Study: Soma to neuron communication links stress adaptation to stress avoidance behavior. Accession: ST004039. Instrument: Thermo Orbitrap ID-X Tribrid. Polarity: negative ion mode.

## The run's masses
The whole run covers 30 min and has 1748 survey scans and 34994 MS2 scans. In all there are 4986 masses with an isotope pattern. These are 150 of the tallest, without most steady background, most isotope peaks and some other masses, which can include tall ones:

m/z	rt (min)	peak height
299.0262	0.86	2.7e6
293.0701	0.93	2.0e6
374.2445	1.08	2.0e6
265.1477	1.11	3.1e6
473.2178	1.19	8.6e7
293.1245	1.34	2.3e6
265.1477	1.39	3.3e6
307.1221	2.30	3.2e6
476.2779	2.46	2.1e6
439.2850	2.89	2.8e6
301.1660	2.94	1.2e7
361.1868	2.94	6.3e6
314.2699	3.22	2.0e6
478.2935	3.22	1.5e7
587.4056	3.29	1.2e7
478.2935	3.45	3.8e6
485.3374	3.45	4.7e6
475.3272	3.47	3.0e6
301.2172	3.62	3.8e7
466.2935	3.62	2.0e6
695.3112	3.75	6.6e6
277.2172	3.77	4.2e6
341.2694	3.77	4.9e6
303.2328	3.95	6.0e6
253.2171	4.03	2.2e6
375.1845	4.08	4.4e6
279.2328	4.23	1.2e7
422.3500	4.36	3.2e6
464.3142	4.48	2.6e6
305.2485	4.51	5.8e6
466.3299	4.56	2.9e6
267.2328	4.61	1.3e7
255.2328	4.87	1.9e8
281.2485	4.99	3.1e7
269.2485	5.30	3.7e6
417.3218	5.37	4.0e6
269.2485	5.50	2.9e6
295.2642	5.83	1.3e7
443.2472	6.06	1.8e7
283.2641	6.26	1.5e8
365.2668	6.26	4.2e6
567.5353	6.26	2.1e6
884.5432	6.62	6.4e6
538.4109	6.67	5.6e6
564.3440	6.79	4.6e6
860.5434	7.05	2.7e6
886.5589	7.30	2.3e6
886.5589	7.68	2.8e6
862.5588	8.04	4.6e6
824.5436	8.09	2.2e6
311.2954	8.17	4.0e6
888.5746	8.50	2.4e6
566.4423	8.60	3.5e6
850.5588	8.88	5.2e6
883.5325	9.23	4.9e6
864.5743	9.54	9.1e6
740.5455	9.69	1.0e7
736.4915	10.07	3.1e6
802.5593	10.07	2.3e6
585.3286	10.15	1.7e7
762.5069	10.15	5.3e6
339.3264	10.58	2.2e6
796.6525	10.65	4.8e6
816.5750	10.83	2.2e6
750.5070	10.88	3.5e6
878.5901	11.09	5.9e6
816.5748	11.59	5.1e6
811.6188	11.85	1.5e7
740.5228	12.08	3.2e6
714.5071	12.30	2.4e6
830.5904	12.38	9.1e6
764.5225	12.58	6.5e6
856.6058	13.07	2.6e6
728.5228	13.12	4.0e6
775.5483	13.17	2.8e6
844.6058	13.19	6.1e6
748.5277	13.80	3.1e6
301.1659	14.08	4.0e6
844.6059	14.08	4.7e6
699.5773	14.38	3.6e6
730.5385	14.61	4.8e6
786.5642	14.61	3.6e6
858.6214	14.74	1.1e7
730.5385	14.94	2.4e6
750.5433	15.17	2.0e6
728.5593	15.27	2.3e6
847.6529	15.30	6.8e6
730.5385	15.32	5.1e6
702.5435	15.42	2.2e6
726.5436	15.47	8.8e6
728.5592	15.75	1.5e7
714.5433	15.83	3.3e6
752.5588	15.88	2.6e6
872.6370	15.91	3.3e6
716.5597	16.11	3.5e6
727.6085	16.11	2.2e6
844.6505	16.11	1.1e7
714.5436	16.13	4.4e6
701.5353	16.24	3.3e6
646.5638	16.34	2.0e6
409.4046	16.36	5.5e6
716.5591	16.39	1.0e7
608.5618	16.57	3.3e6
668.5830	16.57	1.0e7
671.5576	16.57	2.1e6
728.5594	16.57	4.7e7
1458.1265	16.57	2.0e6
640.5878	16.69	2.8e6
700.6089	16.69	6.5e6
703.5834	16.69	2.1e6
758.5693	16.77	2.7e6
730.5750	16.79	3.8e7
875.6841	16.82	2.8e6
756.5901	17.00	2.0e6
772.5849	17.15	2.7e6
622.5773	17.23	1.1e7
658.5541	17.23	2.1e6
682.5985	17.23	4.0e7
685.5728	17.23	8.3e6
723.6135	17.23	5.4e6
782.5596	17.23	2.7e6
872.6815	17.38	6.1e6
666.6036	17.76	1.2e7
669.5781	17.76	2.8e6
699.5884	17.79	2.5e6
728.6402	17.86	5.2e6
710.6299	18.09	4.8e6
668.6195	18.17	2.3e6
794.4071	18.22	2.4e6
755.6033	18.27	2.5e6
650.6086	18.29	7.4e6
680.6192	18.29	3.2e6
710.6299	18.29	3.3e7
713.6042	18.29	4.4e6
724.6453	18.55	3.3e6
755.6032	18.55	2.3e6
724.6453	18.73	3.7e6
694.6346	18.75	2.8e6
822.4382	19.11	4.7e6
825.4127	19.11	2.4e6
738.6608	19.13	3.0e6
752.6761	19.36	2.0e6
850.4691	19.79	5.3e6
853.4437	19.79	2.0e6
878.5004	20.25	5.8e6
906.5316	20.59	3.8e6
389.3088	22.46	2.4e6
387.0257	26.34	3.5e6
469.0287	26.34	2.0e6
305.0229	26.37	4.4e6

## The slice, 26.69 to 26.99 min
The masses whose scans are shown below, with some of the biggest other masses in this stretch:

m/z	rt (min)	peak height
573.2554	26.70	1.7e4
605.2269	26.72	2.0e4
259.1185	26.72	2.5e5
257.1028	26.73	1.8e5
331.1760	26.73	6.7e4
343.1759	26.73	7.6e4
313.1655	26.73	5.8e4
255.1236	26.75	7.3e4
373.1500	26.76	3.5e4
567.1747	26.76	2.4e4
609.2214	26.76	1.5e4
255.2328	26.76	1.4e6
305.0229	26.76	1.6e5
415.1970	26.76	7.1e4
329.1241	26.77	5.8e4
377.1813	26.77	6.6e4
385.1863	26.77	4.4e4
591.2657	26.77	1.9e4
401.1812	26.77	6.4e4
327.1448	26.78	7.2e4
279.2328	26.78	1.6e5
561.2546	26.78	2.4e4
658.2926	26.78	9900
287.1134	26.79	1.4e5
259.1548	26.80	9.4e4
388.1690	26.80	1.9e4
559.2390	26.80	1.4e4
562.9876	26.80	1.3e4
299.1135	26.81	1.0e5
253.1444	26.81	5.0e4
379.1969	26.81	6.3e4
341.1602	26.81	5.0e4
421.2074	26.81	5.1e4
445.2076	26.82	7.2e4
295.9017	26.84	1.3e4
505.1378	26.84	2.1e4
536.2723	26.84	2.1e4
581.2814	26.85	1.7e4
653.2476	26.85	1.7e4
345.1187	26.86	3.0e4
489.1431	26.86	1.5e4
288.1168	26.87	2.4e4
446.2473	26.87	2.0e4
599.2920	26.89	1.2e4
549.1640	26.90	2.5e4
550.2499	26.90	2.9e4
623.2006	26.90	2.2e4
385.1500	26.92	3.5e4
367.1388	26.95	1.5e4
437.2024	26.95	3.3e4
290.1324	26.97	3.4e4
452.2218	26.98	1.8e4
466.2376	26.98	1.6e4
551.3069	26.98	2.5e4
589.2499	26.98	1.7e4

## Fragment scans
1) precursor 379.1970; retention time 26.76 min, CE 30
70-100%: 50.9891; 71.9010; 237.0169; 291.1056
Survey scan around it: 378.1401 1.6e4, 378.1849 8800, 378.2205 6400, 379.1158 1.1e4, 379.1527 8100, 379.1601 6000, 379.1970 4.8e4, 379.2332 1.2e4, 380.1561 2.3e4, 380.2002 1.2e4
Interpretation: Best ion formula, uncertain: C17H31O9-. A better scan would help confirm this. Much of the strong signal is not assigned to this ion.

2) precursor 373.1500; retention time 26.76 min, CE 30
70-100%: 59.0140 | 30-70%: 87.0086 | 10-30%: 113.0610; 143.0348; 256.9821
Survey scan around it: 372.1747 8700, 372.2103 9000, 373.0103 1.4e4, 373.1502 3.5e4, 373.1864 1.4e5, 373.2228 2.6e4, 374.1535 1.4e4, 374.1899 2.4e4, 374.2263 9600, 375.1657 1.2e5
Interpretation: The ion is C17H25O9-. A better scan would help confirm this. Estimated probability 0.95. The spectrum may be mixed.
Peak assignments:
- 143.0348 C6H7O4-
- 113.0610 C6H9O2-
- 87.0086 C3H3O3-
- 59.0140 C2H3O2-

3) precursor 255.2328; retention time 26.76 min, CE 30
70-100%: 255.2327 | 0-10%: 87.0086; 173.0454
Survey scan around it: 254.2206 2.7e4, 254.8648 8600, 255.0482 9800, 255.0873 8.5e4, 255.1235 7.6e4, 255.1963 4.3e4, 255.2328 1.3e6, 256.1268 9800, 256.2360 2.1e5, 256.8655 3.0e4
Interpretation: The ion is C16H31O2-. A better scan would help confirm this.

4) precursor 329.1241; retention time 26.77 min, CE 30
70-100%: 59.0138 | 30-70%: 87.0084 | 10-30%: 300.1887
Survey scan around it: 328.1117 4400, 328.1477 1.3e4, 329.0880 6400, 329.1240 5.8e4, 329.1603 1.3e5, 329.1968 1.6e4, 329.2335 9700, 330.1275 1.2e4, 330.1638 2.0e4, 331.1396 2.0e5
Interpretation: Best ion formula, uncertain: C15H21O8-. Estimated probability 0.54. The spectrum may be mixed.
Peak assignments:
- 87.0084 C3H3O3-
- 59.0138 C2H3O2-

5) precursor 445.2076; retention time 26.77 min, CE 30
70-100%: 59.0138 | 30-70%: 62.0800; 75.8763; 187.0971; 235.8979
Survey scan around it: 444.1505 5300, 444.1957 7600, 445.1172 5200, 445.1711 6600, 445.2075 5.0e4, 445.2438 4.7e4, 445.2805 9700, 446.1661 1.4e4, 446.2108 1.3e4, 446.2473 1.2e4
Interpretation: Best ion formula, uncertain: C21H33O10-. Another ion of the same compound would help confirm this. Estimated probability 0.60. The spectrum may be mixed.
Peak assignments:
- 187.0971 C9H15O4-
- 59.0138 C2H3O2-

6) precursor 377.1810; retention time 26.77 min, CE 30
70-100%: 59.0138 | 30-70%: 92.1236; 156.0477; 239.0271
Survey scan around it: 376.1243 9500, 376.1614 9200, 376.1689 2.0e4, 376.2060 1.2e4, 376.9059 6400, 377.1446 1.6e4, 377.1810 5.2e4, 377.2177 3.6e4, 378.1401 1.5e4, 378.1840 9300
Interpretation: Best ion formula, uncertain: C17H29O9-. Much of the strong signal is not assigned to this ion. The spectrum may be mixed.

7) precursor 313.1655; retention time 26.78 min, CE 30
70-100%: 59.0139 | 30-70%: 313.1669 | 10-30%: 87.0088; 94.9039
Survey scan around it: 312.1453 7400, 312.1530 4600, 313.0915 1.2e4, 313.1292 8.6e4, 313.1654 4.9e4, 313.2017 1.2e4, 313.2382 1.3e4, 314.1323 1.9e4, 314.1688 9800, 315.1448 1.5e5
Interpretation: Best ion formula, uncertain: C16H25O6-. Estimated probability 0.87. The spectrum may be mixed.
Peak assignments:
- 313.1669 C16H25O6- precursor
- 87.0088 C3H3O3-
- 59.0139 C2H3O2-

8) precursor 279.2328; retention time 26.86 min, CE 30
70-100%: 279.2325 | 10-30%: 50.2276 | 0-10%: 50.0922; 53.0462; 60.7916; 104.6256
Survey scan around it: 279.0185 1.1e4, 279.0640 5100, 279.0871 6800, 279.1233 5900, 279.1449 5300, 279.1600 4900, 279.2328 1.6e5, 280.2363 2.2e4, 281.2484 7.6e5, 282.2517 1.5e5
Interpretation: The ion is C18H31O2-. A better scan would help confirm this.

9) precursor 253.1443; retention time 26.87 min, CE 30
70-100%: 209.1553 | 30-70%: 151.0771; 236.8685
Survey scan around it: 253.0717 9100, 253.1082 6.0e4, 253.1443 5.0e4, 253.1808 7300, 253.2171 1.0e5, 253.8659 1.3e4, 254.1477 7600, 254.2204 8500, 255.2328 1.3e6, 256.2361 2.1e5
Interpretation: C14H21O4-; most likely C14H22O4 as [M-H]-. No structure assigned. Estimated probability 0.80. The spectrum may be mixed.
Peak assignments:
- 209.1553 C13H21O2- (loss of CO2)
- 151.0771 C9H11O2-
Ranked candidates for C14H22O4 [M-H]-:
- C=C1C(=O)OC(CCCCCCCC)C1C(=O)O: 26%
- 4-methyl-2-octyl-5-oxo-2H-furan-3-carboxylic acid, CCCCCCCCC1OC(=O)C(C)=C1C(=O)O: 4%
- other: 70%

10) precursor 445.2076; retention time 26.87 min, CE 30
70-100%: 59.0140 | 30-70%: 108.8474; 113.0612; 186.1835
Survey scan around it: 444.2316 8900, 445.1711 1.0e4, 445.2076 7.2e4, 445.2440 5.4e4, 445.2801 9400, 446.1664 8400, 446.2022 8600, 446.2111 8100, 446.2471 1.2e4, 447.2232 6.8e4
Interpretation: Best ion formula, uncertain: C21H33O10-. Another ion of the same compound would help confirm this. Estimated probability 0.81. The spectrum may be mixed.
Peak assignments:
- 113.0612 C6H9O2-
- 59.0140 C2H3O2-

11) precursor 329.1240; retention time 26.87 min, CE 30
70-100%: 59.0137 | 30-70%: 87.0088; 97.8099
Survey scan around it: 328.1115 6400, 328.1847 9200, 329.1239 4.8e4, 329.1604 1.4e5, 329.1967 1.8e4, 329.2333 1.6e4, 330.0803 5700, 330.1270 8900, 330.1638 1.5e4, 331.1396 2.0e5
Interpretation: Best ion formula, uncertain: C15H21O8-. Estimated probability 0.59. The spectrum may be mixed.
Peak assignments:
- 87.0088 C3H3O3-
- 59.0137 C2H3O2-

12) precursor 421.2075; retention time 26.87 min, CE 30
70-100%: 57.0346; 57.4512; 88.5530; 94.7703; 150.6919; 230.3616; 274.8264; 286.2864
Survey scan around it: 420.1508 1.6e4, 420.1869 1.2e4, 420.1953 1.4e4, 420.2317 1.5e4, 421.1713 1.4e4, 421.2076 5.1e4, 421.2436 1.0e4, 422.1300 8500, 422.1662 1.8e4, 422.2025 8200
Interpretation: Best ion formula, uncertain: C19H33O10-. Another ion of the same compound would help confirm this. Much of the strong signal is not assigned to this ion.

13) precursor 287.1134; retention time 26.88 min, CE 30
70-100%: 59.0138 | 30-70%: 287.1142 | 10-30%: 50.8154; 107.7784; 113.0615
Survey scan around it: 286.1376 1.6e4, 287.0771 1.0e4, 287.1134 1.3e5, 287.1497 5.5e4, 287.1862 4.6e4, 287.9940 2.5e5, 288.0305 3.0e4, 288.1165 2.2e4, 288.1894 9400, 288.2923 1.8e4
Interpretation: Best ion formula, uncertain: C13H19O7-. Estimated probability 0.73.
Peak assignments:
- 287.1142 C13H19O7- precursor
- 113.0615 C6H9O2-
- 59.0138 C2H3O2-

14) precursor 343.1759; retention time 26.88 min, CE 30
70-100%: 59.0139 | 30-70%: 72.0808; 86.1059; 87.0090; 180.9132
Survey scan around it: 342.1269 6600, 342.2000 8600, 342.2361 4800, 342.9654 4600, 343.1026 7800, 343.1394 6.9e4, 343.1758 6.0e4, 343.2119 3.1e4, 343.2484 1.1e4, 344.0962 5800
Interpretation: Best ion formula, uncertain: C17H27O7-. Estimated probability 0.85. The spectrum may be mixed.
Peak assignments:
- 87.0090 C3H3O3-
- 59.0139 C2H3O2-

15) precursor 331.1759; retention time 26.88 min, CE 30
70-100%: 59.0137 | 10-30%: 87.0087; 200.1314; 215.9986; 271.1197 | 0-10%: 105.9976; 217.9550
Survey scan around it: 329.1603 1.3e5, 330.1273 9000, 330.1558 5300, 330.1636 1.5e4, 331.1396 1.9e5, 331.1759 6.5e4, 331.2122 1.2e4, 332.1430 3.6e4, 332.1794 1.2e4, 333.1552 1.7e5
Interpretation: The ion is C16H27O7-. Estimated probability 0.98.
Peak assignments:
- 271.1197 C13H19O6- (loss of C3H8O)
- 87.0087 C3H3O3-
- 59.0137 C2H3O2-

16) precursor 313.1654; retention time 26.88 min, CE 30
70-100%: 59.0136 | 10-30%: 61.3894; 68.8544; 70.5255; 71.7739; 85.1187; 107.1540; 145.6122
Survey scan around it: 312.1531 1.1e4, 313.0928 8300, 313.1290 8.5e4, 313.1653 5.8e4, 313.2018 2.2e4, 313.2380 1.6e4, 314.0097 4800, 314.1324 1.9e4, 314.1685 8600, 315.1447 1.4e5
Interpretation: Best ion formula, uncertain: C16H25O6-. A better scan would help confirm this. Much of the strong signal is not assigned to this ion. The spectrum may be mixed.

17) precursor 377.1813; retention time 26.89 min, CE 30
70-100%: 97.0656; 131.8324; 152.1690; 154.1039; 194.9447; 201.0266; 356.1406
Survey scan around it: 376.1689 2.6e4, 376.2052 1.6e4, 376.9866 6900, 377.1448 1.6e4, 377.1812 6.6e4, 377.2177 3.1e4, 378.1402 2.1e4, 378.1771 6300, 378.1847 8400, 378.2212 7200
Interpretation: Best ion formula, uncertain: C17H29O9-. A better scan would help confirm this. Much of the strong signal is not assigned to this ion.

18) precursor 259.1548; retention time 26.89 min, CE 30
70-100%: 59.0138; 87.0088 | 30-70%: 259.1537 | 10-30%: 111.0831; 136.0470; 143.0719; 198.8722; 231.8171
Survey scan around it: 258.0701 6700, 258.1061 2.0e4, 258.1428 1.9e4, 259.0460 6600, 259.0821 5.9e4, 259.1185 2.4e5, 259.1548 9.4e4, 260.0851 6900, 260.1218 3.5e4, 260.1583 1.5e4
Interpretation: The ion is C13H23O5-. Estimated probability 0.97.
Peak assignments:
- 259.1537 C13H23O5- precursor
- 143.0719 C7H11O3-
- 87.0088 C3H3O3-
- 59.0138 C2H3O2-

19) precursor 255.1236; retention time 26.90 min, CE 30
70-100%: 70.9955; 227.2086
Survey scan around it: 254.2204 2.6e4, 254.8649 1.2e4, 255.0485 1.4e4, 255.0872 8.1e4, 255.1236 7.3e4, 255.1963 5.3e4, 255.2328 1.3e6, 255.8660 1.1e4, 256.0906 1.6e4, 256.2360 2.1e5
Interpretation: Best ion formula, uncertain: C13H19O5-. A better scan would help confirm this. The spectrum may be mixed.

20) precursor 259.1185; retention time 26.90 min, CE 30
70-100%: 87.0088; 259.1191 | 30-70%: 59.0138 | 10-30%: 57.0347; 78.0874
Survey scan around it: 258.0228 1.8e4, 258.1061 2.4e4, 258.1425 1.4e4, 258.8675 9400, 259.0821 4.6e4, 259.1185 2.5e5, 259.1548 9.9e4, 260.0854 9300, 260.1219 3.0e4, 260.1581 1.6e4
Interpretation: The ion is C12H19O6-. Estimated probability 0.99.
Peak assignments:
- 259.1191 C12H19O6- precursor
- 87.0088 C3H3O3-
- 59.0138 C2H3O2-
- 57.0347 C3H5O-

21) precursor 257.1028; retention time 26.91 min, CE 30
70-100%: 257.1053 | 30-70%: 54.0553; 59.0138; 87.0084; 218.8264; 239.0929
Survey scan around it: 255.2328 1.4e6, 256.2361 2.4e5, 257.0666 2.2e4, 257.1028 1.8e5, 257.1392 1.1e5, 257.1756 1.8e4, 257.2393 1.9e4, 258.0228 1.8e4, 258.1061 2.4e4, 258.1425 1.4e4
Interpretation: The ion is C12H17O6-. Estimated probability 0.97.
Peak assignments:
- 257.1053 C12H17O6- precursor
- 239.0929 C12H15O5- (loss of H2O)
- 87.0084 C3H3O3-
- 59.0138 C2H3O2-

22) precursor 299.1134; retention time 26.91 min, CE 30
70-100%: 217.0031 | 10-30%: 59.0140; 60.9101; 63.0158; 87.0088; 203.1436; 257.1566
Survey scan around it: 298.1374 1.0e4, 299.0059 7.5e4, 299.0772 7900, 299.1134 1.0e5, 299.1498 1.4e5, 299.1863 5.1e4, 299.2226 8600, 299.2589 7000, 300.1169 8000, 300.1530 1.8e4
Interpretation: Best ion formula, uncertain: C14H19O7-. Another ion of the same compound would help confirm this. Much of the strong signal is not assigned to this ion. The spectrum may be mixed.

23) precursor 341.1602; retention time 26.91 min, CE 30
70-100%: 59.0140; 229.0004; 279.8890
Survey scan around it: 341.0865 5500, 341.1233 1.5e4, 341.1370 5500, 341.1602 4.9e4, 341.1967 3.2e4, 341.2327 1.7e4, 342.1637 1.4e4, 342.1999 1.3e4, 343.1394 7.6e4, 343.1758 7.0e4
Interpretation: Best ion formula, uncertain: C17H25O7-. The spectrum may be mixed.

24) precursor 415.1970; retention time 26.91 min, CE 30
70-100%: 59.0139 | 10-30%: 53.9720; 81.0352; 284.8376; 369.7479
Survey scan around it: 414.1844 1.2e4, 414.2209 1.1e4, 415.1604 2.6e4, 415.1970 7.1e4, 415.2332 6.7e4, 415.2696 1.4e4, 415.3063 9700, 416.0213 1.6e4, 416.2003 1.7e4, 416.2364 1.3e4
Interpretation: The ion is C20H31O9-. A better scan would help confirm this. Estimated probability 0.94. The spectrum may be mixed.
Peak assignments:
- 81.0352 C5H5O-
- 59.0139 C2H3O2-

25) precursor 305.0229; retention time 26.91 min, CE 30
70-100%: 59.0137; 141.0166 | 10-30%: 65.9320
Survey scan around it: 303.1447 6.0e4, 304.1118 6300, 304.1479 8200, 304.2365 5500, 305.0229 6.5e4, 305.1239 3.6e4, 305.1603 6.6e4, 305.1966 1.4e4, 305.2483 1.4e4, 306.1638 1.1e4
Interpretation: Likely salt cluster ion: C8H12O8Na3-. A better scan would help confirm this. Estimated probability 0.95. The spectrum may be mixed.

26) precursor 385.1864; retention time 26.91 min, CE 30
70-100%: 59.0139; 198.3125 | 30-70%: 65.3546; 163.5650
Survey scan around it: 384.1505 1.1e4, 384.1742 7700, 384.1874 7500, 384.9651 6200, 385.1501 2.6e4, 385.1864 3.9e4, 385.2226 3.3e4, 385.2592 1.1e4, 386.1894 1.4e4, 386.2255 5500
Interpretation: The ion is C19H29O8-. Another ion of the same compound would help confirm this. Much of the strong signal is not assigned to this ion. The spectrum may be mixed.

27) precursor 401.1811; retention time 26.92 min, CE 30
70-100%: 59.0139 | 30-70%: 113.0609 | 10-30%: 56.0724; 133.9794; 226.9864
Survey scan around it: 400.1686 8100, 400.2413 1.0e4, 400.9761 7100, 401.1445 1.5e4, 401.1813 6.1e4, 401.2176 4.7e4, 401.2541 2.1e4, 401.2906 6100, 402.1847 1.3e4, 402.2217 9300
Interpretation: Best ion formula, uncertain: C19H29O9-. Estimated probability 0.85. The spectrum may be mixed.
Peak assignments:
- 113.0609 C6H9O2-
- 59.0139 C2H3O2-

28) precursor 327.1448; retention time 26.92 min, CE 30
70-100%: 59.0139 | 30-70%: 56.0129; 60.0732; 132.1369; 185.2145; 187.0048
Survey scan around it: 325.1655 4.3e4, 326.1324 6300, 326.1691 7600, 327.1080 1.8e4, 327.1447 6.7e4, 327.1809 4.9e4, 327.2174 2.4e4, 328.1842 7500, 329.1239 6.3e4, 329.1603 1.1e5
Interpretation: Best ion formula, uncertain: C16H23O7-. A better scan would help confirm this. Much of the strong signal is not assigned to this ion. The spectrum may be mixed.

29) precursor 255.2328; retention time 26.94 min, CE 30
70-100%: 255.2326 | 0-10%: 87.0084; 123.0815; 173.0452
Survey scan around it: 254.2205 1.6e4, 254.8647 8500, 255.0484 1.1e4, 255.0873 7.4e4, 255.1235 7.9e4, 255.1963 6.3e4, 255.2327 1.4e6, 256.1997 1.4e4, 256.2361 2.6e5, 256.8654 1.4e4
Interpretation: The ion is C16H31O2-. A better scan would help confirm this.

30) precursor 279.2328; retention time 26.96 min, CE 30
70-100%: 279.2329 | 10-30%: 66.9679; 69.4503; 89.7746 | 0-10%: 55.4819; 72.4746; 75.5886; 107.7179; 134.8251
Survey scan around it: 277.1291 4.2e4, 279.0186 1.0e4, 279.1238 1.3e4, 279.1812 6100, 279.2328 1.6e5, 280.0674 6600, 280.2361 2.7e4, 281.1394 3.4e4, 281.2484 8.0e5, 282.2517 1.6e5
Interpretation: The ion is C18H31O2-. A better scan would help confirm this.

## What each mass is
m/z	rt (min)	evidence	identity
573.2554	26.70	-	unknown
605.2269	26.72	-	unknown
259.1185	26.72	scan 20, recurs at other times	C12H19O6- (perhaps background, or a peak's tail)
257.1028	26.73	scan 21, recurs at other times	C12H17O6- (perhaps background, or a peak's tail)
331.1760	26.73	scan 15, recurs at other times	C16H27O7- (perhaps background, or a peak's tail)
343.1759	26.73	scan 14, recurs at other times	tentatively C17H27O7- (the spectrum may be mixed) (perhaps background, or a peak's tail)
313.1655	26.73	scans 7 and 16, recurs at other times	tentatively C16H25O6- (the spectrum may be mixed) (perhaps background, or a peak's tail)
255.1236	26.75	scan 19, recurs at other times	tentatively C13H19O5- (the spectrum may be mixed) (perhaps background, or a peak's tail)
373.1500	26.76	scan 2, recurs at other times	probably C17H25O9- (the spectrum may be mixed) (perhaps background, or a peak's tail)
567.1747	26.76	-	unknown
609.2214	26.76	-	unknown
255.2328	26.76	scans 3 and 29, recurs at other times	probably C16H31O2- (perhaps background, or a peak's tail)
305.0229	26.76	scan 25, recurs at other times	probably a salt cluster ion (perhaps background, or a peak's tail)
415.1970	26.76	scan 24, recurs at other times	probably C20H31O9- (the spectrum may be mixed) (perhaps background, or a peak's tail)
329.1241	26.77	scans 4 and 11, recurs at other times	tentatively C15H21O8- (the spectrum may be mixed) (perhaps background, or a peak's tail)
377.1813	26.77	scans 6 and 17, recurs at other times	tentatively C17H29O9- (the spectrum may be mixed) (perhaps background, or a peak's tail)
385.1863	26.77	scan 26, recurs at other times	probably C19H29O8- (the spectrum may be mixed) (perhaps background, or a peak's tail)
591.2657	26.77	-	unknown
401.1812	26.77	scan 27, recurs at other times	tentatively C19H29O9- (the spectrum may be mixed) (perhaps background, or a peak's tail)
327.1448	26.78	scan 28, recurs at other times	tentatively C16H23O7- (the spectrum may be mixed) (perhaps background, or a peak's tail)
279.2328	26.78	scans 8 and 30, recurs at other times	probably C18H31O2- (perhaps background, or a peak's tail)
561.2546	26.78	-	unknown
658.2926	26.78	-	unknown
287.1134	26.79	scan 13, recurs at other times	tentatively C13H19O7- (perhaps background, or a peak's tail)
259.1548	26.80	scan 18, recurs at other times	C13H23O5- (perhaps background, or a peak's tail)
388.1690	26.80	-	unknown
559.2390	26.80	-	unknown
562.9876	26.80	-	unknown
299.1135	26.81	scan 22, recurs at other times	tentatively C14H19O7- (the spectrum may be mixed) (perhaps background, or a peak's tail)
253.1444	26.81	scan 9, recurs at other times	probably C14H22O4 [M-H]- (the spectrum may be mixed) (perhaps background, or a peak's tail)
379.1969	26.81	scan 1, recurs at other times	tentatively C17H31O9- (the spectrum may be mixed) (perhaps background, or a peak's tail)
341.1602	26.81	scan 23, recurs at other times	tentatively C17H25O7- (the spectrum may be mixed) (perhaps background, or a peak's tail)
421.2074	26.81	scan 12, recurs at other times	tentatively C19H33O10- (the spectrum may be mixed) (perhaps background, or a peak's tail)
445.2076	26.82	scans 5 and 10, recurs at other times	tentatively C21H33O10- (the spectrum may be mixed) (perhaps background, or a peak's tail)
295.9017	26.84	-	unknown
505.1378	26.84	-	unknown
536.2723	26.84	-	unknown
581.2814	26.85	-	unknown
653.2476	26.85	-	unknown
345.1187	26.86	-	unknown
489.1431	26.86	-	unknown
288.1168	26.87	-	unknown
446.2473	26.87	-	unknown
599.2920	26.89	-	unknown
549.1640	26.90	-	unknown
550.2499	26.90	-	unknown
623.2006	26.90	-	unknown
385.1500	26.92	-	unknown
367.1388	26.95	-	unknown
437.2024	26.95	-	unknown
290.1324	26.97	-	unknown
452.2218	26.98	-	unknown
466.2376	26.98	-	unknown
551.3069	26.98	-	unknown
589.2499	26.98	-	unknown